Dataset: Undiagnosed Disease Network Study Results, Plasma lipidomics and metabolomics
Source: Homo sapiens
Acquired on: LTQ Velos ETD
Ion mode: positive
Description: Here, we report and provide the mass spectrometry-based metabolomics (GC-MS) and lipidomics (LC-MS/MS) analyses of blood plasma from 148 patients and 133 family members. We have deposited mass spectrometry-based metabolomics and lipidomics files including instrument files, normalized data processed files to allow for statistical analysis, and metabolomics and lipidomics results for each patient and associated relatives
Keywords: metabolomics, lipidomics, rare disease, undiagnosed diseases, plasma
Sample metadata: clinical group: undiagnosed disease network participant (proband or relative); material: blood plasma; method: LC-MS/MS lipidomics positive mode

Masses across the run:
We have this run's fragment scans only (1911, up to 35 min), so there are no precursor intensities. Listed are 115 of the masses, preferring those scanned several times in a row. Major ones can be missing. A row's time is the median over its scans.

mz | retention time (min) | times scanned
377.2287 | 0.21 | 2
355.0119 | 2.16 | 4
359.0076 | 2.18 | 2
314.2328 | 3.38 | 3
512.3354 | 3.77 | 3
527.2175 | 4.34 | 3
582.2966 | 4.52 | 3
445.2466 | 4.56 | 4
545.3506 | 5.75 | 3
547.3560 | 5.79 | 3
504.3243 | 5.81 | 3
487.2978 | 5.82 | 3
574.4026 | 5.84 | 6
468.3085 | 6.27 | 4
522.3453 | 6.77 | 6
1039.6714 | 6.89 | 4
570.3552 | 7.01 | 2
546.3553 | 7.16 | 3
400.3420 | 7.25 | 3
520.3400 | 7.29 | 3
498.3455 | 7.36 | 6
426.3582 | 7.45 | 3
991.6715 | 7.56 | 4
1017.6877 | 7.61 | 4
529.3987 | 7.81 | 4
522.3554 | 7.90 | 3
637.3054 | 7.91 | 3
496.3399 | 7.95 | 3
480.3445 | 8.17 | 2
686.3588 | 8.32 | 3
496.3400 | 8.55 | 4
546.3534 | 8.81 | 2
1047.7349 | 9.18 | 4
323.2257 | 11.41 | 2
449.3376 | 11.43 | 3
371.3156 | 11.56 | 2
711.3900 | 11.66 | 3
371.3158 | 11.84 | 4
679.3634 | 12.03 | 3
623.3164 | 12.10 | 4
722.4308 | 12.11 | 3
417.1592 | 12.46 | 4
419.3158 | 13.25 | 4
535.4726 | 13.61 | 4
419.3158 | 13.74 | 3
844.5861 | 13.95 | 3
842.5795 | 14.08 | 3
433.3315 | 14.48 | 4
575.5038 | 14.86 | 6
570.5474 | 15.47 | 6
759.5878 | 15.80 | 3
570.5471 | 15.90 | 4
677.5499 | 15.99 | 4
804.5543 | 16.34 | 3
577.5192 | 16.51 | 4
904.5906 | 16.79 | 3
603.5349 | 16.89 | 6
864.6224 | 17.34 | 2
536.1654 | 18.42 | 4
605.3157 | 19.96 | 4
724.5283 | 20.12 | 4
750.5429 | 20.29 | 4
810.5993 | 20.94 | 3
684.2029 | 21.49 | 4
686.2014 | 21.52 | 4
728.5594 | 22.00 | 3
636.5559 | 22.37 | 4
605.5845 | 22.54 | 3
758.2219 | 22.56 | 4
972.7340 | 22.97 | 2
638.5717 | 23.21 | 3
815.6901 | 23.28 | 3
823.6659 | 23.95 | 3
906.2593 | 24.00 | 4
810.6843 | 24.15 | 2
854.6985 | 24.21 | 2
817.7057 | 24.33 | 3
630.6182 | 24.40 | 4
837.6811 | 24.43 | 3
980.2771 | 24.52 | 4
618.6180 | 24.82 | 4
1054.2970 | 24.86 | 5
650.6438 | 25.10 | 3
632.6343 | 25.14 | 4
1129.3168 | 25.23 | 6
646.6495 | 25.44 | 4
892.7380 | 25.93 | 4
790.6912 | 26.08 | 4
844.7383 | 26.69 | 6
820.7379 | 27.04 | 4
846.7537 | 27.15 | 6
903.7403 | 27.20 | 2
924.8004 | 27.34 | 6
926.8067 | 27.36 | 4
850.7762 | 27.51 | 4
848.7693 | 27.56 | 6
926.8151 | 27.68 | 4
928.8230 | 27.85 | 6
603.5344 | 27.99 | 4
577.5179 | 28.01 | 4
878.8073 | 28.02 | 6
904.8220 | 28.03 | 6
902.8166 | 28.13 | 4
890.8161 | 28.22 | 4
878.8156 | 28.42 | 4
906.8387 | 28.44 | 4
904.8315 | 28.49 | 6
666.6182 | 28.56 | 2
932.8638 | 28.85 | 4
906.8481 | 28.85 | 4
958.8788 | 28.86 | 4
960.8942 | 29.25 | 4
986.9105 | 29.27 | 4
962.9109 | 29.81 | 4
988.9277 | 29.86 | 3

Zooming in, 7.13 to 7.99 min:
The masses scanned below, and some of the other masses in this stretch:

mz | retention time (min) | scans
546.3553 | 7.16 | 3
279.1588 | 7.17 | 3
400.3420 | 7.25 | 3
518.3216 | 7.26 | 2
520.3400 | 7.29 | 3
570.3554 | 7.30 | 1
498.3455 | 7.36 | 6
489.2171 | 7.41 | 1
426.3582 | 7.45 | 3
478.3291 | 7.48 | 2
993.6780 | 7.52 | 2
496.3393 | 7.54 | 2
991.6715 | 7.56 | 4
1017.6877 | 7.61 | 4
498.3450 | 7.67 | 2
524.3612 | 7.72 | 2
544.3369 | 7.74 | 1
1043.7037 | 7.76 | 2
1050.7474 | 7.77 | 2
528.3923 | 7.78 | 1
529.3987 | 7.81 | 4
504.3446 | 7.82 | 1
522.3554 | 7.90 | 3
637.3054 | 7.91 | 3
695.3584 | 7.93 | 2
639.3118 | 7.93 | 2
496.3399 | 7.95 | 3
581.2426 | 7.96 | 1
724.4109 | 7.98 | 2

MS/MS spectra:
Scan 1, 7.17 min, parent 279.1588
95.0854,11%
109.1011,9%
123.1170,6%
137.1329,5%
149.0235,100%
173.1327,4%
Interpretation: Tentatively Dibutyl phthalate, CCCCOC(=O)c1ccccc1C(=O)OCCCC or a related isomer (C16H22O4, [M+H]+). Class: Benzene and substituted derivatives.
Assigned peaks:
  95.0854 C7H11+
  109.1011 C8H13+
  123.1170 C9H15+
  137.1329 C10H17+
  149.0235 C8H5O3+

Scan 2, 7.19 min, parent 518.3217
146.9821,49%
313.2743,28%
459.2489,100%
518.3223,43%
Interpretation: Tentatively the lipid LPC 16:0 (C24H50NO7P, [M+Na]+).
Assigned peaks:
  146.9821 C2H5NaO4P+
  313.2743 C19H37O3+
  459.2489 C21H41NaO7P+ (C3H9N lost)
  518.3223 C24H50NNaO7P+ precursor

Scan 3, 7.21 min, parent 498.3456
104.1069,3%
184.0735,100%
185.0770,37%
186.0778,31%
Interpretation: Ion formula probably C24H51NO7P+. The selected precursor is its M+2 isotope peak.

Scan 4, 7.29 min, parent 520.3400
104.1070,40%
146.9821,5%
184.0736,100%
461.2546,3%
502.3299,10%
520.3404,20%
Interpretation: Ion C26H51NO7P+, likely [M+H]+ of C26H50NO7P; structure open. Class: Glycerophospholipids.
Assigned peaks:
  104.1070 C5H14NO+
  184.0736 C5H15NO4P+
  502.3299 C26H49NO6P+ (H2O lost)
  520.3404 C26H51NO7P+ precursor

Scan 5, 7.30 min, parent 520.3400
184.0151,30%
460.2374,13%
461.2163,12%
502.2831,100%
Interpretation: Composition C26H51NO7P+; not identified further. A better scan would help confirm this. Some main peaks are unassigned, so the spectrum may be mixed.

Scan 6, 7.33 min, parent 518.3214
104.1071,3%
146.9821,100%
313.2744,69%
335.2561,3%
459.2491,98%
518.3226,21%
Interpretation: Tentatively the lipid LPC 16:0 (C24H50NO7P, [M+Na]+).
Assigned peaks:
  146.9821 C2H5NaO4P+
  313.2744 C19H37O3+
  459.2491 C21H41NaO7P+ (C3H9N lost)
  518.3226 C24H50NNaO7P+ precursor

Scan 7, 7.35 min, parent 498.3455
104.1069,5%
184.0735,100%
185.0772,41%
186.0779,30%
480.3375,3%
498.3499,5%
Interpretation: Ion formula probably C24H51NO7P+. The selected precursor is its M+2 isotope peak.

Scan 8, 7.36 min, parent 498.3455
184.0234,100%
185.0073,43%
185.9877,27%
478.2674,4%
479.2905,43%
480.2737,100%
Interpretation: Ion formula probably C24H51NO7P+. The selected precursor is its M+2 isotope peak.

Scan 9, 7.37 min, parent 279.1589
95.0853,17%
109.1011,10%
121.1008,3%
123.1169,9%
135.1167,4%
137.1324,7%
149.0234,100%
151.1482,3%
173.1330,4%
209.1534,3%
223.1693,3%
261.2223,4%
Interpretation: Ion C16H23O4+, likely [M+H]+ of C16H22O4; structure open. Class: Benzene and substituted derivatives.
Possible structures for C16H22O4 [M+H]+ (probability):
  0.20 Dibutyl phthalate, CCCCOC(=O)c1ccccc1C(=O)OCCCC
  0.11 Diisobutyl phthalate, CC(C)COC(=O)c1ccccc1C(=O)OCC(C)C
  0.06 MEHP, CCCCC(CC)COC(=O)c1ccccc1C(=O)O
  0.04 Octyl hydrogen phthalate, CCCCCCCCOC(=O)c1ccccc1C(=O)O
  0.59 none of these
Assigned peaks:
  95.0853 C7H11+
  109.1011 C8H13+
  123.1169 C9H15+
  137.1324 C10H17+
  149.0234 C8H5O3+

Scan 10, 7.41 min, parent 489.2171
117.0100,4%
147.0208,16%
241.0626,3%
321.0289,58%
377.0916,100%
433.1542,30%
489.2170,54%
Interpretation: Ranked ion formulas (unconfirmed): C23H39O7P2+, score 0.14. Neutral losses: C4H8 to 433.1542.

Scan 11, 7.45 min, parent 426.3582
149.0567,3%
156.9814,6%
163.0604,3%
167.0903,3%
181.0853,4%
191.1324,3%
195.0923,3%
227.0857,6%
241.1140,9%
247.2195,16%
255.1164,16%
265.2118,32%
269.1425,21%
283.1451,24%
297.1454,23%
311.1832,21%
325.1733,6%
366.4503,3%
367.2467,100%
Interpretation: Ion formula probably C25H48NO4+. A better scan would help confirm this. Some main peaks are unassigned, so the spectrum may be mixed.

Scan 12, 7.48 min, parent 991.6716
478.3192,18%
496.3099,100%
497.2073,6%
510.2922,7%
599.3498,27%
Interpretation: Composition C48H101N2O14P2+; not identified further. A better scan would help confirm this.
Assigned peaks:
  599.3498 C28H57O9P2+

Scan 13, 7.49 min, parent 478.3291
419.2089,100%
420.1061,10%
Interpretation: Ion formula probably C24H49NO6P+.

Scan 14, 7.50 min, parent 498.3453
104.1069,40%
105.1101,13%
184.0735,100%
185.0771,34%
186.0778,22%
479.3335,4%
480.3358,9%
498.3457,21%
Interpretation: Ion formula probably C24H51NO7P+. Class: Glycerophospholipids. The selected precursor is its M+2 isotope peak.

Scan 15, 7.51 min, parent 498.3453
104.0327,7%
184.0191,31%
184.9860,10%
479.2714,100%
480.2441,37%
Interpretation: Ion formula probably C24H51NO7P+. The selected precursor is its M+2 isotope peak.

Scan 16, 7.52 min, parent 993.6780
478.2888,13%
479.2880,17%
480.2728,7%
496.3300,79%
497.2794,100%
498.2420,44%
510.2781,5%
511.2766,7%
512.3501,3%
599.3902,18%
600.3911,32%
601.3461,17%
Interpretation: Ion formula probably C48H101N2O14P2+. The selected precursor is its M+2 isotope peak.

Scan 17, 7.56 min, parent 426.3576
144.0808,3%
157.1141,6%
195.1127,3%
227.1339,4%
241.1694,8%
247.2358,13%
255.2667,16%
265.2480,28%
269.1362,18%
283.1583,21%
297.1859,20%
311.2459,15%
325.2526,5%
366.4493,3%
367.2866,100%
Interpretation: Ion formula probably C25H48NO4+.

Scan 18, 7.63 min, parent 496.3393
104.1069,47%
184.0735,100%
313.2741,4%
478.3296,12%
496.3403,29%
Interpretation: Lipid: LPC 16:0 (C24H50NO7P, [M+H]+).
Assigned peaks:
  104.1069 C5H14NO+
  184.0735 C5H15NO4P+
  478.3296 C24H49NO6P+ (H2O lost)
  496.3403 C24H51NO7P+ precursor

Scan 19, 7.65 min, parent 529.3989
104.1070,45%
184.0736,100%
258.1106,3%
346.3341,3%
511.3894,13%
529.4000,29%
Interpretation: Ranked ion formulas (unconfirmed): C32H53N2O4+, score 0.78; C25H58N2O7P+, score 0.20. If right, neutral C32H52N2O4, [M+H]+. If C32H53N2O4+: assigned product ions: 511.3894 C32H51N2O3+, 104.1070 C5H14NO+. Neutral losses: H2O to 511.3894.

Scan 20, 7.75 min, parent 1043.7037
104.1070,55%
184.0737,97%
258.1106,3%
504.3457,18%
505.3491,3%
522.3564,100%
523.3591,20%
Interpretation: Composition C52H105N2O14P2+; not identified further. Class: Glycerophospholipids.
Assigned peaks:
  104.1070 C5H14NO+
  184.0737 C5H15NO4P+

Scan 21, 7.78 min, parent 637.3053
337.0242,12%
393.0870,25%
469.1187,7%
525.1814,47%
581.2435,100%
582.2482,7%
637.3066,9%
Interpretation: Ion formula probably C33H51O8P2+.
Possible structures for C33H50O8P2 [M+H]+ (probability):
  0.47 CC(C)(C)c1ccc(OP2(=O)OCC3(CO2)COP(=O)(Oc2ccc(C(C)(C)C)cc2C(C)(C)C)OC3)c(C(C)(C)C)c1
  0.53 none of these
Assigned peaks:
  337.0242 C11H15O8P2+
  393.0870 C15H23O8P2+
  469.1187 C21H27O8P2+
  525.1814 C25H35O8P2+
  581.2435 C29H43O8P2+ (C4H8 lost)
  637.3066 C33H51O8P2+ precursor

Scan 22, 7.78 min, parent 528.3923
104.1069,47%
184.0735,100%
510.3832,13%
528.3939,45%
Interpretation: Ranked ion formulas (unconfirmed): C28H55N3O4P+, score 0.15. Neutral losses: H2O to 510.3832. Small ions: 104.1069 C5H14NO+.

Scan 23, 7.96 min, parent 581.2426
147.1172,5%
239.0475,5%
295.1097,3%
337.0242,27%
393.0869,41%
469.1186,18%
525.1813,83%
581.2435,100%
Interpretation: Ranked ion formulas (unconfirmed): C29H43O8P2+, score 0.13. Neutral losses: C4H8 to 525.1813. Small ions: 147.1172 C11H15+.

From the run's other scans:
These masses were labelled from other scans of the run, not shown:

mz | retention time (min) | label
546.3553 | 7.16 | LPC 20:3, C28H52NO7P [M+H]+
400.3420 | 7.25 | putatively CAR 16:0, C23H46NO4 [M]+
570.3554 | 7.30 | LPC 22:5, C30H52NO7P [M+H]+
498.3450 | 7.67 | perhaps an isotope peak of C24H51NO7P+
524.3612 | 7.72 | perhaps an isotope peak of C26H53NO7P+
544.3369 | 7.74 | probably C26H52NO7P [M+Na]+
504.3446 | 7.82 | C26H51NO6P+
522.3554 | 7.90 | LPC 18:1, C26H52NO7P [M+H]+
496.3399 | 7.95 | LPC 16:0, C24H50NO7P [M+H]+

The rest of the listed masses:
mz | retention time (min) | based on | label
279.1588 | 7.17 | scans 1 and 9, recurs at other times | tentatively Dibutyl phthalate or an isomer, C16H22O4 [M+H]+, usually a lab contaminant (perhaps background, or a peak's tail)
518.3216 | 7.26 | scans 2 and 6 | tentatively LPC 16:0, C24H50NO7P [M+Na]+
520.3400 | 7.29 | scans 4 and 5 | probably C26H50NO7P [M+H]+
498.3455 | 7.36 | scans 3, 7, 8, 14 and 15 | perhaps an isotope peak of C24H51NO7P+
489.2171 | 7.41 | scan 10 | unlabelled
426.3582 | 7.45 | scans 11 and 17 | tentatively C25H48NO4+ (the spectrum may be mixed)
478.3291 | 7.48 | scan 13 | tentatively C24H49NO6P+
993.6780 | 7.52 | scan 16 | perhaps an isotope peak of C48H101N2O14P2+
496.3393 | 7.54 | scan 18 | LPC 16:0, C24H50NO7P [M+H]+
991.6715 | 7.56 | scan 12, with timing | probably [2M+H]+ of the molecule that gives 496.3393 (LPC 16:0)
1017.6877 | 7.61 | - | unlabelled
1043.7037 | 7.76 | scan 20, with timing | probably [2M+H]+ of the molecule that gives 544.3369 (C26H52NO7P)
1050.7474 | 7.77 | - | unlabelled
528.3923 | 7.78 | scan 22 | unlabelled
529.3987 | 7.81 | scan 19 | unlabelled
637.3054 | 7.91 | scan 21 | tentatively C33H51O8P2+
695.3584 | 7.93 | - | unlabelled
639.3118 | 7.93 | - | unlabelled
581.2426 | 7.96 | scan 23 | unlabelled
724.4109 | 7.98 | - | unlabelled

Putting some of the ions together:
- At 7.54 min, 2 masses probably come from one molecule, LPC 16:0 (C24H50NO7P): 496.3393 [M+H]+ and 991.6715 [2M+H]+.
- At 7.74 min, 2 masses probably come from one molecule, C26H52NO7P: 544.3369 [M+Na]+ and 1043.7037 [2M+H]+.